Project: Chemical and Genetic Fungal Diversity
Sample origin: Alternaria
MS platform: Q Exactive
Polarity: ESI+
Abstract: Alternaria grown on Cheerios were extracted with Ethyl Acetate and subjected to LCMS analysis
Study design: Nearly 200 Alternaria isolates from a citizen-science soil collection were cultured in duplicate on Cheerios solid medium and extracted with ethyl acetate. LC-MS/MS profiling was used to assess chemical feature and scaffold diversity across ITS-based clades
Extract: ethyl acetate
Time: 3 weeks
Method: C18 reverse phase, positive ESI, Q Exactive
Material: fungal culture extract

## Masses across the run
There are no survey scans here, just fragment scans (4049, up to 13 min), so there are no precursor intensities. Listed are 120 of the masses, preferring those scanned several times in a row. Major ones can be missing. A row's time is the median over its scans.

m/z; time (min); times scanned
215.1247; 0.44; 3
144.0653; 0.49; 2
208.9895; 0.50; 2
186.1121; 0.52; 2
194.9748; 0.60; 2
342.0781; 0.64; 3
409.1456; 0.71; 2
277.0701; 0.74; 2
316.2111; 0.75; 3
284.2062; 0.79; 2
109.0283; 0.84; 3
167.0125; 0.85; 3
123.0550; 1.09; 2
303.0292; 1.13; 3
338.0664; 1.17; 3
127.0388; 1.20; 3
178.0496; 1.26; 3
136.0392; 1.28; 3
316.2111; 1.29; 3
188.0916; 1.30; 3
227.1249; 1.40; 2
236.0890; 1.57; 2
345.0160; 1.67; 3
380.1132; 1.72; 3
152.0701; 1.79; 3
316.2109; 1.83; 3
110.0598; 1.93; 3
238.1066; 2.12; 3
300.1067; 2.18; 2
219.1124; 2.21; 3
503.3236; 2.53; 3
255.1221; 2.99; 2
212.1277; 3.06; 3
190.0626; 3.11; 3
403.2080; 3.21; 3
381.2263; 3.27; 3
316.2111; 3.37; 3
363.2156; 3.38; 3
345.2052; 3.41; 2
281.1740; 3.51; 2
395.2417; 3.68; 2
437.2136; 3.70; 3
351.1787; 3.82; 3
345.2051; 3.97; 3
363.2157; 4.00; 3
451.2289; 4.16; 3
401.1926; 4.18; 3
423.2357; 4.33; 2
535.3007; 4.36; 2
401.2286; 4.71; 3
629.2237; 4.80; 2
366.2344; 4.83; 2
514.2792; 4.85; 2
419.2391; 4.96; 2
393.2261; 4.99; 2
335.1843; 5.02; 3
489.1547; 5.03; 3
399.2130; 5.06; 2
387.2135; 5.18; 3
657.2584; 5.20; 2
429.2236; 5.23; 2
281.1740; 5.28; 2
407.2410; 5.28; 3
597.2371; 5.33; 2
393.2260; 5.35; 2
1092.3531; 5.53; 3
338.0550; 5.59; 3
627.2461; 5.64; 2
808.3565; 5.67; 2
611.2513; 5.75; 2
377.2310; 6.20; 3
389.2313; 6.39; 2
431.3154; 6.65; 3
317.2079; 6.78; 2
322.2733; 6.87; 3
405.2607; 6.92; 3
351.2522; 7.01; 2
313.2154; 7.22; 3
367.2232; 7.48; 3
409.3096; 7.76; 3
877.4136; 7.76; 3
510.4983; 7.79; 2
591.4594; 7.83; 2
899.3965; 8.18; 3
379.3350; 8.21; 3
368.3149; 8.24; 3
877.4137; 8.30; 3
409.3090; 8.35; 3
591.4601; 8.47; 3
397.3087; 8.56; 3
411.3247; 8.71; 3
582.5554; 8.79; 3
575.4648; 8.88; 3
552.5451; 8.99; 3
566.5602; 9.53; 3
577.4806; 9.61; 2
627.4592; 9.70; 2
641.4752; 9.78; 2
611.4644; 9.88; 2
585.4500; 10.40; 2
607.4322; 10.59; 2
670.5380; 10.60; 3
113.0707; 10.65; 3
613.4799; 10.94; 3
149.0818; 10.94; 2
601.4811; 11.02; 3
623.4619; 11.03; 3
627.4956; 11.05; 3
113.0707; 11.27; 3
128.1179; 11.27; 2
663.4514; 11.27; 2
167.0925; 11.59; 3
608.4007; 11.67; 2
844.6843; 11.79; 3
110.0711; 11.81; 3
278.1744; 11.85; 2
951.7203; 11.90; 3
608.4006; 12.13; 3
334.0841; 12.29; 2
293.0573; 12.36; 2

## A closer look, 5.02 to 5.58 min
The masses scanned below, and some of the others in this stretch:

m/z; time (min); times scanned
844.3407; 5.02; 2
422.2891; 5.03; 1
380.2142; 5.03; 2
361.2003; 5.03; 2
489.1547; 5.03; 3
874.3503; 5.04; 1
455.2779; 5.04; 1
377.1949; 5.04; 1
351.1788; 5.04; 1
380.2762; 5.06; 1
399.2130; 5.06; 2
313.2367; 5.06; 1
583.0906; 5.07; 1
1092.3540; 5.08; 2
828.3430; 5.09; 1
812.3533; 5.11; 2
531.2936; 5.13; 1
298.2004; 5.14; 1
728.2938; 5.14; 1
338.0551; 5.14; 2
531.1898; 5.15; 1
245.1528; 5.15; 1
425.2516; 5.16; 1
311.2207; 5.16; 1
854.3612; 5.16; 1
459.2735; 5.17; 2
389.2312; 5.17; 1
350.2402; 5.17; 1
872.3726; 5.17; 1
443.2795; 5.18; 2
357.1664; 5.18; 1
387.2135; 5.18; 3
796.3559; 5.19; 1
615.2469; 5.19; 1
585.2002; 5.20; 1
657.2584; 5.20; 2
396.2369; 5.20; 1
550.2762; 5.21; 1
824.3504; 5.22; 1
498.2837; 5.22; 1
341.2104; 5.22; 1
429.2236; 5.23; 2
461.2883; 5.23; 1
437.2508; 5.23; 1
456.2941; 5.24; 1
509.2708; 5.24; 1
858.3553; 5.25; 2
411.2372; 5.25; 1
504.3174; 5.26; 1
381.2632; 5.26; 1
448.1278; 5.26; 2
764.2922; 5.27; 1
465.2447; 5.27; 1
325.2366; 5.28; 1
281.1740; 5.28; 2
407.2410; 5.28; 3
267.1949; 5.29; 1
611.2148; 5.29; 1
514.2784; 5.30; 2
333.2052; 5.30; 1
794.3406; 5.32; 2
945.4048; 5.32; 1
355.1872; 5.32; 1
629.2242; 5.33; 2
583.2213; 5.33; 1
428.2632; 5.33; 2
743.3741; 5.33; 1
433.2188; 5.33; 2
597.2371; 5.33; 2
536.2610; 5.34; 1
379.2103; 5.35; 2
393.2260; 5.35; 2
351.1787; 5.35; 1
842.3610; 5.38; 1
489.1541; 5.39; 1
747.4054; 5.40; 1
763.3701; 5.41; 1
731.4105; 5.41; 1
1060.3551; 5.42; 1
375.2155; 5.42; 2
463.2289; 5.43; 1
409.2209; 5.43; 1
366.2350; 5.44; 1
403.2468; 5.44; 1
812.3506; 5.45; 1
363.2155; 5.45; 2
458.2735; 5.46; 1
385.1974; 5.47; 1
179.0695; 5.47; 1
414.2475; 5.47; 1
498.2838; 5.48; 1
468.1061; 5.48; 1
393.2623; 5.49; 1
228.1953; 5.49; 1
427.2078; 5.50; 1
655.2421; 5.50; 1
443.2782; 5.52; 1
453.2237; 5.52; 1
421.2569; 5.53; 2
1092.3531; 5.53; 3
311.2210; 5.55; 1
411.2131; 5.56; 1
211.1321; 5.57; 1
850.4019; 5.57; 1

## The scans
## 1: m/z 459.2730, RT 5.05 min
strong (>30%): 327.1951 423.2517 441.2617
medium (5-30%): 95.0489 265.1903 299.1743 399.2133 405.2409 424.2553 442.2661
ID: Likely formula C27H38O6 ([M+H]+, ion C27H39O6+). Estimated probability 0.71. Likely class: Steroids and steroid derivatives.
Fragment ions:
  m/z 95.0489 C6H7O+
  m/z 327.1951 C21H27O3+
  m/z 405.2409 C27H33O3+ (3 H2O lost)
  m/z 423.2517 C27H35O4+ (2 H2O lost)
  m/z 441.2617 C27H37O5+ (H2O lost)

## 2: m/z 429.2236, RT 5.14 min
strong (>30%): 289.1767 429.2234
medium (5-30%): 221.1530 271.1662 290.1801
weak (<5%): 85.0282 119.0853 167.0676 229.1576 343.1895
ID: Likely formula C23H34O6 ([M+Na]+, ion C23H34NaO6+). Estimated probability 0.98.
Fragment ions:
  m/z 85.0282 C4H5O2+
  m/z 119.0853 C9H11+
  m/z 167.0676 C7H12NaO3+
  m/z 221.1530 C14H21O2+
  m/z 229.1576 C16H21O+
  m/z 271.1662 C16H24NaO2+
  m/z 289.1767 C16H26NaO3+
  m/z 343.1895 C21H27O4+
  m/z 429.2234 precursor

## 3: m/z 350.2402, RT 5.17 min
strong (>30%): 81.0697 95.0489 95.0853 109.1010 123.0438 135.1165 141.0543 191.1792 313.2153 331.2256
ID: Tentative composition C21H33O4+. What was isolated is the M+1 isotope of that ion. Estimated probability 0.84.

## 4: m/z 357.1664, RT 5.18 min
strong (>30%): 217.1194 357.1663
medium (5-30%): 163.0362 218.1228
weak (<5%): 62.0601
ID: Likely formula C19H26O5 ([M+Na]+, ion C19H26NaO5+). Estimated probability 0.89.
Fragment ions:
  m/z 163.0362 C7H8NaO3+
  m/z 217.1194 C12H18NaO2+
  m/z 357.1663 precursor

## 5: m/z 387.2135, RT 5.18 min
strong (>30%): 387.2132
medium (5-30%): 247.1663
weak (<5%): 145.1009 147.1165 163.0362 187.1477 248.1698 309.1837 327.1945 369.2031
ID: Likely formula C21H32O5 ([M+Na]+, ion C21H32NaO5+). Estimated probability 0.93.
Fragment ions:
  m/z 145.1009 C11H13+
  m/z 147.1165 C11H15+
  m/z 163.0362 C7H8NaO3+
  m/z 187.1477 C14H19+
  m/z 247.1663 C14H24NaO2+
  m/z 309.1837 C21H25O2+
  m/z 327.1945 C21H27O3+
  m/z 369.2031 C21H30NaO4+ (H2O lost)
  m/z 387.2132 precursor

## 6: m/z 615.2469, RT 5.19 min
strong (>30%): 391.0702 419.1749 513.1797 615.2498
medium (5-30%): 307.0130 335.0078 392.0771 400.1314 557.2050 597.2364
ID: Formula candidates: C38H35N2O6+, score 0.62. Top candidate: [M+H]+ of C38H34N2O6. If C38H35N2O6+: assigned ions: 597.2364 C38H33N2O5+, 557.2050 C35H29N2O5+, 513.1797 C33H25N2O4+, 419.1749 C28H23N2O2+, 400.1314 C28H18NO2+. Neutral losses: H2O to 597.2364.

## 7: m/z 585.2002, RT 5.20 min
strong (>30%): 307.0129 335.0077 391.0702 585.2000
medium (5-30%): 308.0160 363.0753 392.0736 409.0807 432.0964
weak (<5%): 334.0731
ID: Formula candidates: C28H33N4O8S+, score 0.08.

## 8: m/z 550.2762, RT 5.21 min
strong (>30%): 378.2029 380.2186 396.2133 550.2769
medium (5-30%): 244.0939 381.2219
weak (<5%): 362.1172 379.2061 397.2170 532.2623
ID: Level 4: C25H44NO10P | [M+H]+.
Fragment ions:
  m/z 244.0939 C7H19NO6P+
  m/z 378.2029 C17H33NO6P+
  m/z 380.2186 C17H35NO6P+
  m/z 396.2133 C17H35NO7P+
  m/z 550.2769 precursor

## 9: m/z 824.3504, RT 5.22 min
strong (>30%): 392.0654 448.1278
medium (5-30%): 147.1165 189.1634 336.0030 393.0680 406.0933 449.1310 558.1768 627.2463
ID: By mass alone: 147.1165 C11H15+.

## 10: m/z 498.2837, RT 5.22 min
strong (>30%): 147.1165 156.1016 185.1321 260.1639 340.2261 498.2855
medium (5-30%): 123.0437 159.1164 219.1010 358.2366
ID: Ion formula C29H40NO6+; adduct and structure open. Estimated probability 0.98.
Fragment ions:
  m/z 123.0437 C7H7O2+
  m/z 147.1165 C11H15+
  m/z 156.1016 C8H14NO2+
  m/z 159.1164 C12H15+
  m/z 185.1321 C14H17+
  m/z 219.1010 C13H15O3+
  m/z 260.1639 C16H22NO2+
  m/z 340.2261 C22H30NO2+
  m/z 358.2366 C22H32NO3+
  m/z 498.2855 precursor

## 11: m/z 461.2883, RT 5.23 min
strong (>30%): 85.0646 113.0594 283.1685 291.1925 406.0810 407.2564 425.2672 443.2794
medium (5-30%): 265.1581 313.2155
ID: Likely formula C27H40O6 ([M+H]+, ion C27H41O6+). Estimated probability 0.73.
Fragment ions:
  m/z 85.0646 C5H9O+
  m/z 113.0594 C6H9O2+
  m/z 283.1685 C19H23O2+
  m/z 313.2155 C21H29O2+
  m/z 407.2564 C27H35O3+ (3 H2O lost)
  m/z 425.2672 C27H37O4+ (2 H2O lost)
  m/z 443.2794 C27H39O5+ (H2O lost)

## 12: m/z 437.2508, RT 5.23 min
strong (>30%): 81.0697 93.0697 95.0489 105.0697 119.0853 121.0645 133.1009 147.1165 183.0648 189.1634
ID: Tentative composition C22H38NaO7+. Another ion of the same compound would help confirm this. Estimated probability 0.57.
Fragment ions:
  m/z 81.0697 C6H9+
  m/z 93.0697 C7H9+
  m/z 95.0489 C6H7O+
  m/z 105.0697 C8H9+
  m/z 119.0853 C9H11+
  m/z 121.0645 C8H9O+
  m/z 133.1009 C10H13+
  m/z 147.1165 C11H15+
  m/z 183.0648 C9H11O4+
  m/z 189.1634 C14H21+

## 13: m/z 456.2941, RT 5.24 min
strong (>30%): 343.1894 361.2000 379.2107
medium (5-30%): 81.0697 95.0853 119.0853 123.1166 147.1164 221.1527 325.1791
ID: Likely formula C24H38O7 ([M+NH4]+, ion C24H42NO7+). Estimated probability 0.74.
Fragment ions:
  m/z 81.0697 C6H9+
  m/z 95.0853 C7H11+
  m/z 119.0853 C9H11+
  m/z 123.1166 C9H15+
  m/z 147.1164 C11H15+
  m/z 221.1527 C14H21O2+
  m/z 325.1791 C21H25O3+
  m/z 343.1894 C21H27O4+
  m/z 361.2000 C21H29O5+
  m/z 379.2107 C21H31O6+

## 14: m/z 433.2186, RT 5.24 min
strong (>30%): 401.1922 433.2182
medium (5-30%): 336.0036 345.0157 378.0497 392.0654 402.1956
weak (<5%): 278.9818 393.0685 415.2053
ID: Tentative composition C22H34NaO7+. Estimated probability 0.64.
Fragment ions:
  m/z 401.1922 C21H30NaO6+ (CH4O lost)
  m/z 433.2182 precursor

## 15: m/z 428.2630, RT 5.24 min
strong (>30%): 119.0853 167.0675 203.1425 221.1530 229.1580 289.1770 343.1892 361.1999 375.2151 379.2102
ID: Likely formula C22H34O7 ([M+NH4]+, ion C22H38NO7+). Estimated probability 0.94.
Fragment ions:
  m/z 119.0853 C9H11+
  m/z 203.1425 C14H19O+
  m/z 221.1530 C14H21O2+
  m/z 229.1580 C16H21O+
  m/z 343.1892 C21H27O4+
  m/z 361.1999 C21H29O5+
  m/z 375.2151 C22H31O5+ (2 H2O + NH3 lost)
  m/z 379.2102 C21H31O6+

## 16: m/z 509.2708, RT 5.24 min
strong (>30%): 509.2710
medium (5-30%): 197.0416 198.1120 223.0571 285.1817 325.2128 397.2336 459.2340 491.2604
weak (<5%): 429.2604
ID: Likely formula C25H42O9 ([M+Na]+, ion C25H42NaO9+). Estimated probability 0.99.
Fragment ions:
  m/z 197.0416 C7H10NaO5+
  m/z 223.0571 C9H12NaO5+
  m/z 285.1817 C17H26NaO2+
  m/z 325.2128 C20H30NaO2+
  m/z 429.2604 C24H38NaO5+ (CH4O4 lost)
  m/z 491.2604 C25H40NaO8+ (H2O lost)
  m/z 509.2710 precursor

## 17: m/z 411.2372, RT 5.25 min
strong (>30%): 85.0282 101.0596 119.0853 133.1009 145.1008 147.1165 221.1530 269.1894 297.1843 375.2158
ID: Elutes with scan 15, and the two masses fit one molecule, C22H34O7, as [M+NH4]+ there and [M+H]+ here. That would make the ion C22H35O7+.
Fragment ions:
  m/z 85.0282 C4H5O2+
  m/z 101.0596 C5H9O2+
  m/z 119.0853 C9H11+
  m/z 133.1009 C10H13+
  m/z 145.1008 C11H13+
  m/z 147.1165 C11H15+
  m/z 221.1530 C14H21O2+
  m/z 269.1894 C19H25O+
  m/z 297.1843 C20H25O2+
  m/z 375.2158 C22H31O5+ (2 H2O lost)

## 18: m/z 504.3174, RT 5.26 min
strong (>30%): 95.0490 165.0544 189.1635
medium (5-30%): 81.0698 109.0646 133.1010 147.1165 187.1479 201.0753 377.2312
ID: By mass alone: 147.1165 C11H15+, 133.1010 C10H13+, 109.0646 C7H9O+, 95.0490 C6H7O+, 81.0698 C6H9+.

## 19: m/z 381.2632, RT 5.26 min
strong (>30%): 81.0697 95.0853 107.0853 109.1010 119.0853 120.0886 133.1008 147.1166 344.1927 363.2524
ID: Tentative composition C22H37O5+. Estimated probability 0.81.
Fragment ions:
  m/z 81.0697 C6H9+
  m/z 95.0853 C7H11+
  m/z 107.0853 C8H11+
  m/z 109.1010 C8H13+
  m/z 119.0853 C9H11+
  m/z 133.1008 C10H13+
  m/z 147.1166 C11H15+
  m/z 363.2524 C22H35O4+ (H2O lost)

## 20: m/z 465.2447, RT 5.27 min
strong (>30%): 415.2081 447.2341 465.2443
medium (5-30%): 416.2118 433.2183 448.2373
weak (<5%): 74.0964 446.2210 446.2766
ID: Likely formula C23H38O8 ([M+Na]+, ion C23H38NaO8+). Estimated probability 0.97.
Fragment ions:
  m/z 433.2183 C22H34NaO7+ (CH4O lost)
  m/z 447.2341 C23H36NaO7+ (H2O lost)
  m/z 465.2443 precursor

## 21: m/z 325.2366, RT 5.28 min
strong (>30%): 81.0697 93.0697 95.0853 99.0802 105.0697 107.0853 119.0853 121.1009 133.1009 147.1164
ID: Likely formula C19H32O4 ([M+H]+, ion C19H33O4+). Estimated probability 0.87.
Fragment ions:
  m/z 81.0697 C6H9+
  m/z 93.0697 C7H9+
  m/z 95.0853 C7H11+
  m/z 99.0802 C6H11O+
  m/z 105.0697 C8H9+
  m/z 107.0853 C8H11+
  m/z 119.0853 C9H11+
  m/z 133.1009 C10H13+
  m/z 147.1164 C11H15+

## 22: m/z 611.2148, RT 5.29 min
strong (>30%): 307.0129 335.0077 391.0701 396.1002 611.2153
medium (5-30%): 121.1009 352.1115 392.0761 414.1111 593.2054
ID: Neutral losses: H2O to 593.2054.

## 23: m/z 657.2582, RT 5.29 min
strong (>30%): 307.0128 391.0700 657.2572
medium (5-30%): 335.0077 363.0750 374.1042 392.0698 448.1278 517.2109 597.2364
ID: Neutral losses: C2H4O2 to 597.2364.

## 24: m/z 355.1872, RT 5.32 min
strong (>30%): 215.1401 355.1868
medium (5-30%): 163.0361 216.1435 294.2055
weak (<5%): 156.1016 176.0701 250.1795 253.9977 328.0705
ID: Likely formula C20H28O4 ([M+Na]+, ion C20H28NaO4+). This scan alone may not settle the call. Estimated probability 0.74.
Fragment ions:
  m/z 163.0361 C7H8NaO3+
  m/z 215.1401 C13H20NaO+
  m/z 355.1868 precursor

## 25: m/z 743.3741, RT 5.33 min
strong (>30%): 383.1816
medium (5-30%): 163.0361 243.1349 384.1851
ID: Tentative composition C42H56NaO10+. Estimated probability 0.87. Likely class: Naphthopyrans.
Fragment ions:
  m/z 163.0361 C7H8NaO3+
  m/z 243.1349 C14H20NaO2+
  m/z 383.1816 C21H28NaO5+

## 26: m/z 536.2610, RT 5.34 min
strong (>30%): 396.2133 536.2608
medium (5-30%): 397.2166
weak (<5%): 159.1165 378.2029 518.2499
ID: Likely formula C29H39NO7 ([M+Na]+, ion C29H39NNaO7+). Estimated probability 0.77.
Fragment ions:
  m/z 378.2029 C22H29NNaO3+
  m/z 396.2133 C22H31NNaO4+
  m/z 518.2499 C29H37NNaO6+ (H2O lost)
  m/z 536.2608 precursor

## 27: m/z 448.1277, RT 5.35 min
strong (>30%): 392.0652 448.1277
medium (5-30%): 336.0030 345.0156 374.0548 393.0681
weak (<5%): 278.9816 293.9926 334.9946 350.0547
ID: Reads as metal adduct ion. Estimated probability 0.50.

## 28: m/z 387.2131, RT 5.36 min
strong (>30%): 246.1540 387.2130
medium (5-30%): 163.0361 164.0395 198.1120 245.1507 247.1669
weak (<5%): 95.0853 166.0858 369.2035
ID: Likely formula C21H32O5 ([M+Na]+, ion C21H32NaO5+).

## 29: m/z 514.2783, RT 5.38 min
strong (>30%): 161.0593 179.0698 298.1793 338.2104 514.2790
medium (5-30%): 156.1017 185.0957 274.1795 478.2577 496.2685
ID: Appears at about the same time as scan 26, and together they fit one molecule, C29H39NO7, as [M+Na]+ there and [M+H]+ here. The ion is then C29H40NO7+.
Fragment ions:
  m/z 156.1017 C8H14NO2+
  m/z 161.0593 C10H9O2+
  m/z 179.0698 C10H11O3+
  m/z 185.0957 C13H13O+
  m/z 274.1795 C17H24NO2+
  m/z 298.1793 C19H24NO2+
  m/z 338.2104 C22H28NO2+
  m/z 478.2577 C29H36NO5+ (2 H2O lost)
  m/z 496.2685 C29H38NO6+ (H2O lost)
  m/z 514.2790 precursor

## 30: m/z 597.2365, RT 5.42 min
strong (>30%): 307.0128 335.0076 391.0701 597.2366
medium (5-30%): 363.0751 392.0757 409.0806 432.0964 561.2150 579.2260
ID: Formula candidates: C30H37N4O7S+, score 0.28. Neutral losses: H2O to 579.2260, 2 H2O to 561.2150.

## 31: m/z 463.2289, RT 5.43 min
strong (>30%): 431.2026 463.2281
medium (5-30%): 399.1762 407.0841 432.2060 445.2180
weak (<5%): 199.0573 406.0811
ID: Likely formula C23H36O8 ([M+Na]+, ion C23H36NaO8+). Estimated probability 0.97.
Fragment ions:
  m/z 199.0573 C7H12NaO5+
  m/z 431.2026 C22H32NaO7+ (CH4O lost)
  m/z 445.2180 C23H34NaO7+ (H2O lost)
  m/z 463.2281 precursor

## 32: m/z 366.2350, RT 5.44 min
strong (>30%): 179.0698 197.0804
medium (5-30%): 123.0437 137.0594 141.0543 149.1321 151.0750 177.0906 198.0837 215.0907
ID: Likely formula C21H32O5 ([M+H]+, ion C21H33O5+). What was isolated is the M+1 isotope of that ion. Estimated probability 0.71.

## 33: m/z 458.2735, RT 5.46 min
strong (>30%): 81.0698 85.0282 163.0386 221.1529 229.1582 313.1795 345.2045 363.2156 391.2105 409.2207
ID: Appears at about the same time as scan 31, and the two masses fit one molecule, C23H36O8, as [M+Na]+ there and [M+NH4]+ here. That would make the ion C23H40NO8+.
Fragment ions:
  m/z 81.0698 C6H9+
  m/z 85.0282 C4H5O2+
  m/z 163.0386 C9H7O3+
  m/z 221.1529 C14H21O2+
  m/z 229.1582 C16H21O+
  m/z 313.1795 C20H25O3+
  m/z 345.2045 C21H29O4+
  m/z 363.2156 C21H31O5+
  m/z 391.2105 C22H31O6+
  m/z 409.2207 C22H33O7+

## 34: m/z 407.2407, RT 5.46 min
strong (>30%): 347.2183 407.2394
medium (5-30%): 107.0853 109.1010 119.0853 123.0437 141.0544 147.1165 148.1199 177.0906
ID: This mass peaks at the same time as that of scan 2, and together they fit one molecule, C23H34O6, as [M+Na]+ there and [M+H]+ here. Going by this scan only: Tentative composition C21H36NaO6+. This scan alone may not settle the call. Estimated probability 0.73.
Fragment ions:
  m/z 107.0853 C8H11+
  m/z 109.1010 C8H13+
  m/z 119.0853 C9H11+
  m/z 123.0437 C7H7O2+
  m/z 141.0544 C7H9O3+
  m/z 147.1165 C11H15+
  m/z 177.0906 C11H13O2+
  m/z 347.2183 C19H32NaO4+ (C2H4O2 lost)
  m/z 407.2394 precursor

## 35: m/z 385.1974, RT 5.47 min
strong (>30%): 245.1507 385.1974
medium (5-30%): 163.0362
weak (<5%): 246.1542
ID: Likely formula C21H30O5 ([M+Na]+, ion C21H30NaO5+). Estimated probability 0.72.
Ranked candidates for C21H30O5 [M+Na]+:
  Talarolutin A, CC1CC(=O)C2=C(O1)OC1(C)CCC3C(C)(C)C(O)CC(=O)C3(C)C1C2, p=6%
  CC1CC(=O)C2=C(O1)OC1(C)CCC3(O)C(C)(C)CCC(=O)C3(C)C1C2, p=4%
  other, p=90%
Fragment ions:
  m/z 163.0362 C7H8NaO3+
  m/z 245.1507 C14H22NaO2+
  m/z 385.1974 precursor

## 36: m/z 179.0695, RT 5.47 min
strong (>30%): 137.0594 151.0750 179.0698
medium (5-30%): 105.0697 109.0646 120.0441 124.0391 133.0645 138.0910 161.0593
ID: Likely formula C10H10O3 ([M+H]+, ion C10H11O3+). Estimated probability 0.84.
Fragment ions:
  m/z 105.0697 C8H9+ (C2H2O3 lost)
  m/z 109.0646 C7H9O+ (C3H2O2 lost)
  m/z 133.0645 C9H9O+ (CH2O2 lost)
  m/z 137.0594 C8H9O2+ (C2H2O lost)
  m/z 151.0750 C9H11O2+ (CO lost)
  m/z 161.0593 C10H9O2+ (H2O lost)
  m/z 179.0698 precursor

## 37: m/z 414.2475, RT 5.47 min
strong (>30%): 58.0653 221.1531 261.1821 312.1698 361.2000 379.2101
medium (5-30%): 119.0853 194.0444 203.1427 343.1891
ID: Ion formula C21H36NO7+; adduct and structure open. Estimated probability 0.98.
Fragment ions:
  m/z 119.0853 C9H11+
  m/z 194.0444 C9H8NO4+
  m/z 203.1427 C14H19O+
  m/z 221.1531 C14H21O2+
  m/z 343.1891 C21H27O4+
  m/z 361.2000 C21H29O5+ (2 H2O + NH3 lost)
  m/z 379.2101 C21H31O6+ (H2O + NH3 lost)

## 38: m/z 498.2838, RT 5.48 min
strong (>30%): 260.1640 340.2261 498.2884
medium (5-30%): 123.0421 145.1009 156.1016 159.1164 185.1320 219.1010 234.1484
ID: Ion formula C29H40NO6+; adduct and structure open. Estimated probability 0.98.
Fragment ions:
  m/z 145.1009 C11H13+
  m/z 156.1016 C8H14NO2+
  m/z 159.1164 C12H15+
  m/z 185.1320 C14H17+
  m/z 219.1010 C13H15O3+
  m/z 234.1484 C14H20NO2+
  m/z 260.1640 C16H22NO2+
  m/z 340.2261 C22H30NO2+
  m/z 498.2884 precursor

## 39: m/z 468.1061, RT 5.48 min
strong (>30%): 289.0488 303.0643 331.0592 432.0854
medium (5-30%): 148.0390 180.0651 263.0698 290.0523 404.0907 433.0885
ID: Ion formula C27H18NO7+; adduct and structure open. Estimated probability 0.93.
Fragment ions:
  m/z 148.0390 C8H6NO2+
  m/z 263.0698 C17H11O3+
  m/z 303.0643 C19H11O4+
  m/z 331.0592 C20H11O5+
  m/z 404.0907 C26H14NO4+ (CH2O2 + H2O lost)
  m/z 432.0854 C27H14NO5+ (2 H2O lost)

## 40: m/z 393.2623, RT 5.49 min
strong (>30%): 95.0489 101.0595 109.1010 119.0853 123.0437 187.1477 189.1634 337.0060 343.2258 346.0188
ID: Likely formula C23H36O5 ([M+H]+, ion C23H37O5+). Estimated probability 0.91. Likely class: Prenol lipids. This scan alone may not settle the call.
Fragment ions:
  m/z 95.0489 C6H7O+
  m/z 101.0595 C5H9O2+
  m/z 109.1010 C8H13+
  m/z 119.0853 C9H11+
  m/z 123.0437 C7H7O2+
  m/z 187.1477 C14H19+
  m/z 189.1634 C14H21+
  m/z 343.2258 C22H31O3+

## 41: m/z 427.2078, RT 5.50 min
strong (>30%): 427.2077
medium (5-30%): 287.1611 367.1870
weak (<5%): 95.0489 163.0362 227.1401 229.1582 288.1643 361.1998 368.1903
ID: Likely CC(=O)OC1CC(=O)C2(C)C3CC4=C(OC(C)CC4=O)OC3(C)CCC2C1(C)C or a close isomer (C23H32O6, [M+Na]+). Estimated probability 0.75.
Ranked candidates for C23H32O6 [M+Na]+:
  CC(=O)OC1CC(=O)C2(C)C3CC4=C(OC(C)CC4=O)OC3(C)CCC2C1(C)C, p=11%
  other, p=89%
Fragment ions:
  m/z 95.0489 C6H7O+
  m/z 163.0362 C7H8NaO3+
  m/z 227.1401 C14H20NaO+
  m/z 229.1582 C16H21O+
  m/z 287.1611 C16H24NaO3+
  m/z 361.1998 C21H29O5+ (C2H3NaO lost)
  m/z 367.1870 C21H28NaO4+ (C2H4O2 lost)
  m/z 427.2077 precursor

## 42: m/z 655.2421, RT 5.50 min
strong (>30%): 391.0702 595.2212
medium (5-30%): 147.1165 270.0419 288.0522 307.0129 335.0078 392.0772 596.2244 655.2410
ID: Neutral losses: C2H4O2 to 595.2212. By mass alone: 147.1165 C11H15+.

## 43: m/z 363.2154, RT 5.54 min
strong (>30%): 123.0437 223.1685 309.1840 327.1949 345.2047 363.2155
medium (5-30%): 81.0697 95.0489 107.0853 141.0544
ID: Comes out with scan 35, and together they fit one molecule, C21H30O5, as [M+Na]+ there and [M+H]+ here. The ion is then C21H31O5+.
Ranked candidates for C21H30O5 [M+H]+:
  Tricycloalternarene K, CC(CCCC(C)C1=CCC2(C)OC3=C(CC12)C(=O)CCC3O)C(=O)O, p=8%
  CC(CCCC(C)C1=CCC2(C)OC3=C(CC12)C(=O)C(O)CC3)C(=O)O, p=4%
  CC(C=O)=CCCC(C)C1=CCC(C)(O)C1CC1=C(O)CCC(O)C1=O, p=3%
  other, p=85%
Fragment ions:
  m/z 81.0697 C6H9+
  m/z 95.0489 C6H7O+
  m/z 107.0853 C8H11+
  m/z 123.0437 C7H7O2+
  m/z 141.0544 C7H9O3+
  m/z 223.1685 C14H23O2+
  m/z 309.1840 C21H25O2+ (3 H2O lost)
  m/z 327.1949 C21H27O3+ (2 H2O lost)
  m/z 345.2047 C21H29O4+ (H2O lost)
  m/z 363.2155 precursor

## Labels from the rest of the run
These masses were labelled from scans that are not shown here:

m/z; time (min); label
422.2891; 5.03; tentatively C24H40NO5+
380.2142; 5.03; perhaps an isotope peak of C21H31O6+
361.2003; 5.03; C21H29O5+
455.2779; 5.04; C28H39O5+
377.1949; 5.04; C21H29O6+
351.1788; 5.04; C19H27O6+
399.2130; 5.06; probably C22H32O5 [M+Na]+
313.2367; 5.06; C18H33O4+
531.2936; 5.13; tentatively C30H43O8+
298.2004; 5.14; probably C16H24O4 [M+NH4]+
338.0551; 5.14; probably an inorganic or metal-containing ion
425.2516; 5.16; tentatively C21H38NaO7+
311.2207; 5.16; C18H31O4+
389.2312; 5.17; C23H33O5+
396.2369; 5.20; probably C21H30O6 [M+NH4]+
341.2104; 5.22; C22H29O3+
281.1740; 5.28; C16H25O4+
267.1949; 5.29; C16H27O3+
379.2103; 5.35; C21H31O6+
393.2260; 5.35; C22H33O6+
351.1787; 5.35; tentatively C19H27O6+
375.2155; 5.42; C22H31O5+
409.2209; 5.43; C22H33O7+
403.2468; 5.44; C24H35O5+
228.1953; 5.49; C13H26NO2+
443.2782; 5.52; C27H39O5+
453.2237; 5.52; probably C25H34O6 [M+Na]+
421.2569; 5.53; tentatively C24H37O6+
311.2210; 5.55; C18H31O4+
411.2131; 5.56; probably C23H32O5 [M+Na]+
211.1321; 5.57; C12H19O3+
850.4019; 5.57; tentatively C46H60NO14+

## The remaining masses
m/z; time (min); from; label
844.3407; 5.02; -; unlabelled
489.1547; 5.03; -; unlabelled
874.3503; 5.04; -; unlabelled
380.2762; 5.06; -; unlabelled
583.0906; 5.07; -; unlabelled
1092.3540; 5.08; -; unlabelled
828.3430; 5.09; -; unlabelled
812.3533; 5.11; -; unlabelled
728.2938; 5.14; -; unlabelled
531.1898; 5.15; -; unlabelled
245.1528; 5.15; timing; probably [M+H-2H2O]+ of the molecule that gives 298.2004 (C16H24O4)
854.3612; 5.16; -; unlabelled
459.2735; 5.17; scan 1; probably C27H38O6 [M+H]+
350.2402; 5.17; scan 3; perhaps an isotope peak of C21H33O4+
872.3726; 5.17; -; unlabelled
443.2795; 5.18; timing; probably [M+H-H2O]+ of the molecule that gives 461.2883 (C27H40O6)
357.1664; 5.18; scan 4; probably C19H26O5 [M+Na]+
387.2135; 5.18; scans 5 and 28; probably C21H32O5 [M+Na]+
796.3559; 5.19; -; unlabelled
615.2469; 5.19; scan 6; unlabelled
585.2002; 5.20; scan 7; unlabelled
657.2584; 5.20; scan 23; unlabelled
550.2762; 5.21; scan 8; probably C25H44NO10P [M+H]+
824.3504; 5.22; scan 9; unlabelled
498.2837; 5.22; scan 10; C29H40NO6+
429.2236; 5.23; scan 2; probably C23H34O6 [M+Na]+
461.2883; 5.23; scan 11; probably C27H40O6 [M+H]+
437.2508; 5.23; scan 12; tentatively C22H38NaO7+
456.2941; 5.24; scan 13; probably C24H38O7 [M+NH4]+
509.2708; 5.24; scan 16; probably C25H42O9 [M+Na]+
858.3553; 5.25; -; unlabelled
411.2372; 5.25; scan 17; probably C22H34O7 [M+H]+
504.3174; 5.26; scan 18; unlabelled
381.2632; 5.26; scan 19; tentatively C22H37O5+
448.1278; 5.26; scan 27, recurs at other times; probably a metal adduct ion (perhaps background, or a peak's tail)
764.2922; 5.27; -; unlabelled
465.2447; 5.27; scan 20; probably C23H38O8 [M+Na]+
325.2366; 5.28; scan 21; probably C19H32O4 [M+H]+
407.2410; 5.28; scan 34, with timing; tentatively C21H36NaO6+, though it may just be [M+H]+ of the molecule that gives 429.2236 (C23H34O6)
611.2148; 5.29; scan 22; unlabelled
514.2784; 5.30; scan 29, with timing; probably [M+H]+ of the molecule that gives 536.2610 (C29H39NO7)
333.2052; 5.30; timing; probably [M+H]+ of the molecule that gives 355.1872 (C20H28O4)
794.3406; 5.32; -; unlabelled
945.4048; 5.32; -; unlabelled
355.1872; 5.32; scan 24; probably C20H28O4 [M+Na]+
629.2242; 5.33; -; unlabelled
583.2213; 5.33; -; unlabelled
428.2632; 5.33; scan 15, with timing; probably [M+NH4]+ of the molecule that gives 411.2372 (C22H34O7)
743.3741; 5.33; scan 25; tentatively C42H56NaO10+
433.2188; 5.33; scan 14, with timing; probably [M+Na]+ of the molecule that gives 411.2372 (C22H34O7)
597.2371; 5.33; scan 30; unlabelled
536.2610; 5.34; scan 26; probably C29H39NO7 [M+Na]+
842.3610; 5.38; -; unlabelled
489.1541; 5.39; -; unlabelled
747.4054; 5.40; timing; probably [2M+Na]+ of the molecule that gives 363.2155 (C21H30O5)
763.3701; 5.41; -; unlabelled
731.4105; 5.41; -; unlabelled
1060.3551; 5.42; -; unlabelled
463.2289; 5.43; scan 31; probably C23H36O8 [M+Na]+
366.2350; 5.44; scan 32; perhaps an isotope peak of C21H33O5+
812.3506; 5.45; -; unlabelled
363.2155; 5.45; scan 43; probably C21H30O5 [M+H]+
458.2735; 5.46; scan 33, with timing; probably [M+NH4]+ of the molecule that gives 463.2289 (C23H36O8)
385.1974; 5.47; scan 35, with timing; probably [M+Na]+ of the molecule that gives 363.2155 (C21H30O5)
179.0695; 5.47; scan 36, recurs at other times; probably C10H10O3 [M+H]+ (perhaps background, or a peak's tail)
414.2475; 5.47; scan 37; C21H36NO7+
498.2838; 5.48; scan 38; C29H40NO6+
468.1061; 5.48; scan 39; C27H18NO7+
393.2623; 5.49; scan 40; probably C23H36O5 [M+H]+
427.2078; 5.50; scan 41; likely CC(=O)OC1CC(=O)C2(C)C3CC4=C(OC(C)CC4=O)OC3(C)CCC2C1(C)C or an isomer, C23H32O6 [M+Na]+
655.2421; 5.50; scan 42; unlabelled
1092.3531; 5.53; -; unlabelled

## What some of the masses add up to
- At 5.14 min, 2 masses probably come from one molecule, C16H24O4: 298.2004 [M+NH4]+ and 245.1528 [M+H-2H2O]+.
- At 5.23 min, 2 masses probably come from one molecule, C27H40O6: 461.2883 [M+H]+ and 443.2795 [M+H-H2O]+.
- At 5.25 min, 3 masses probably come from one molecule, C22H34O7: 411.2372 [M+H]+, 433.2188 [M+Na]+ and 428.2632 [M+NH4]+.
- At 5.32 min, 2 masses probably come from one molecule, C20H28O4: 355.1872 [M+Na]+ and 333.2052 [M+H]+.
- At 5.34 min, 2 masses probably come from one molecule, C29H39NO7: 536.2610 [M+Na]+ and 514.2784 [M+H]+.
- At 5.43 min, 2 masses probably come from one molecule, C23H36O8: 463.2289 [M+Na]+ and 458.2735 [M+NH4]+.
- At 5.45 min, 3 masses probably come from one molecule, C21H30O5: 363.2155 [M+H]+, 385.1974 [M+Na]+ and 747.4054 [2M+Na]+.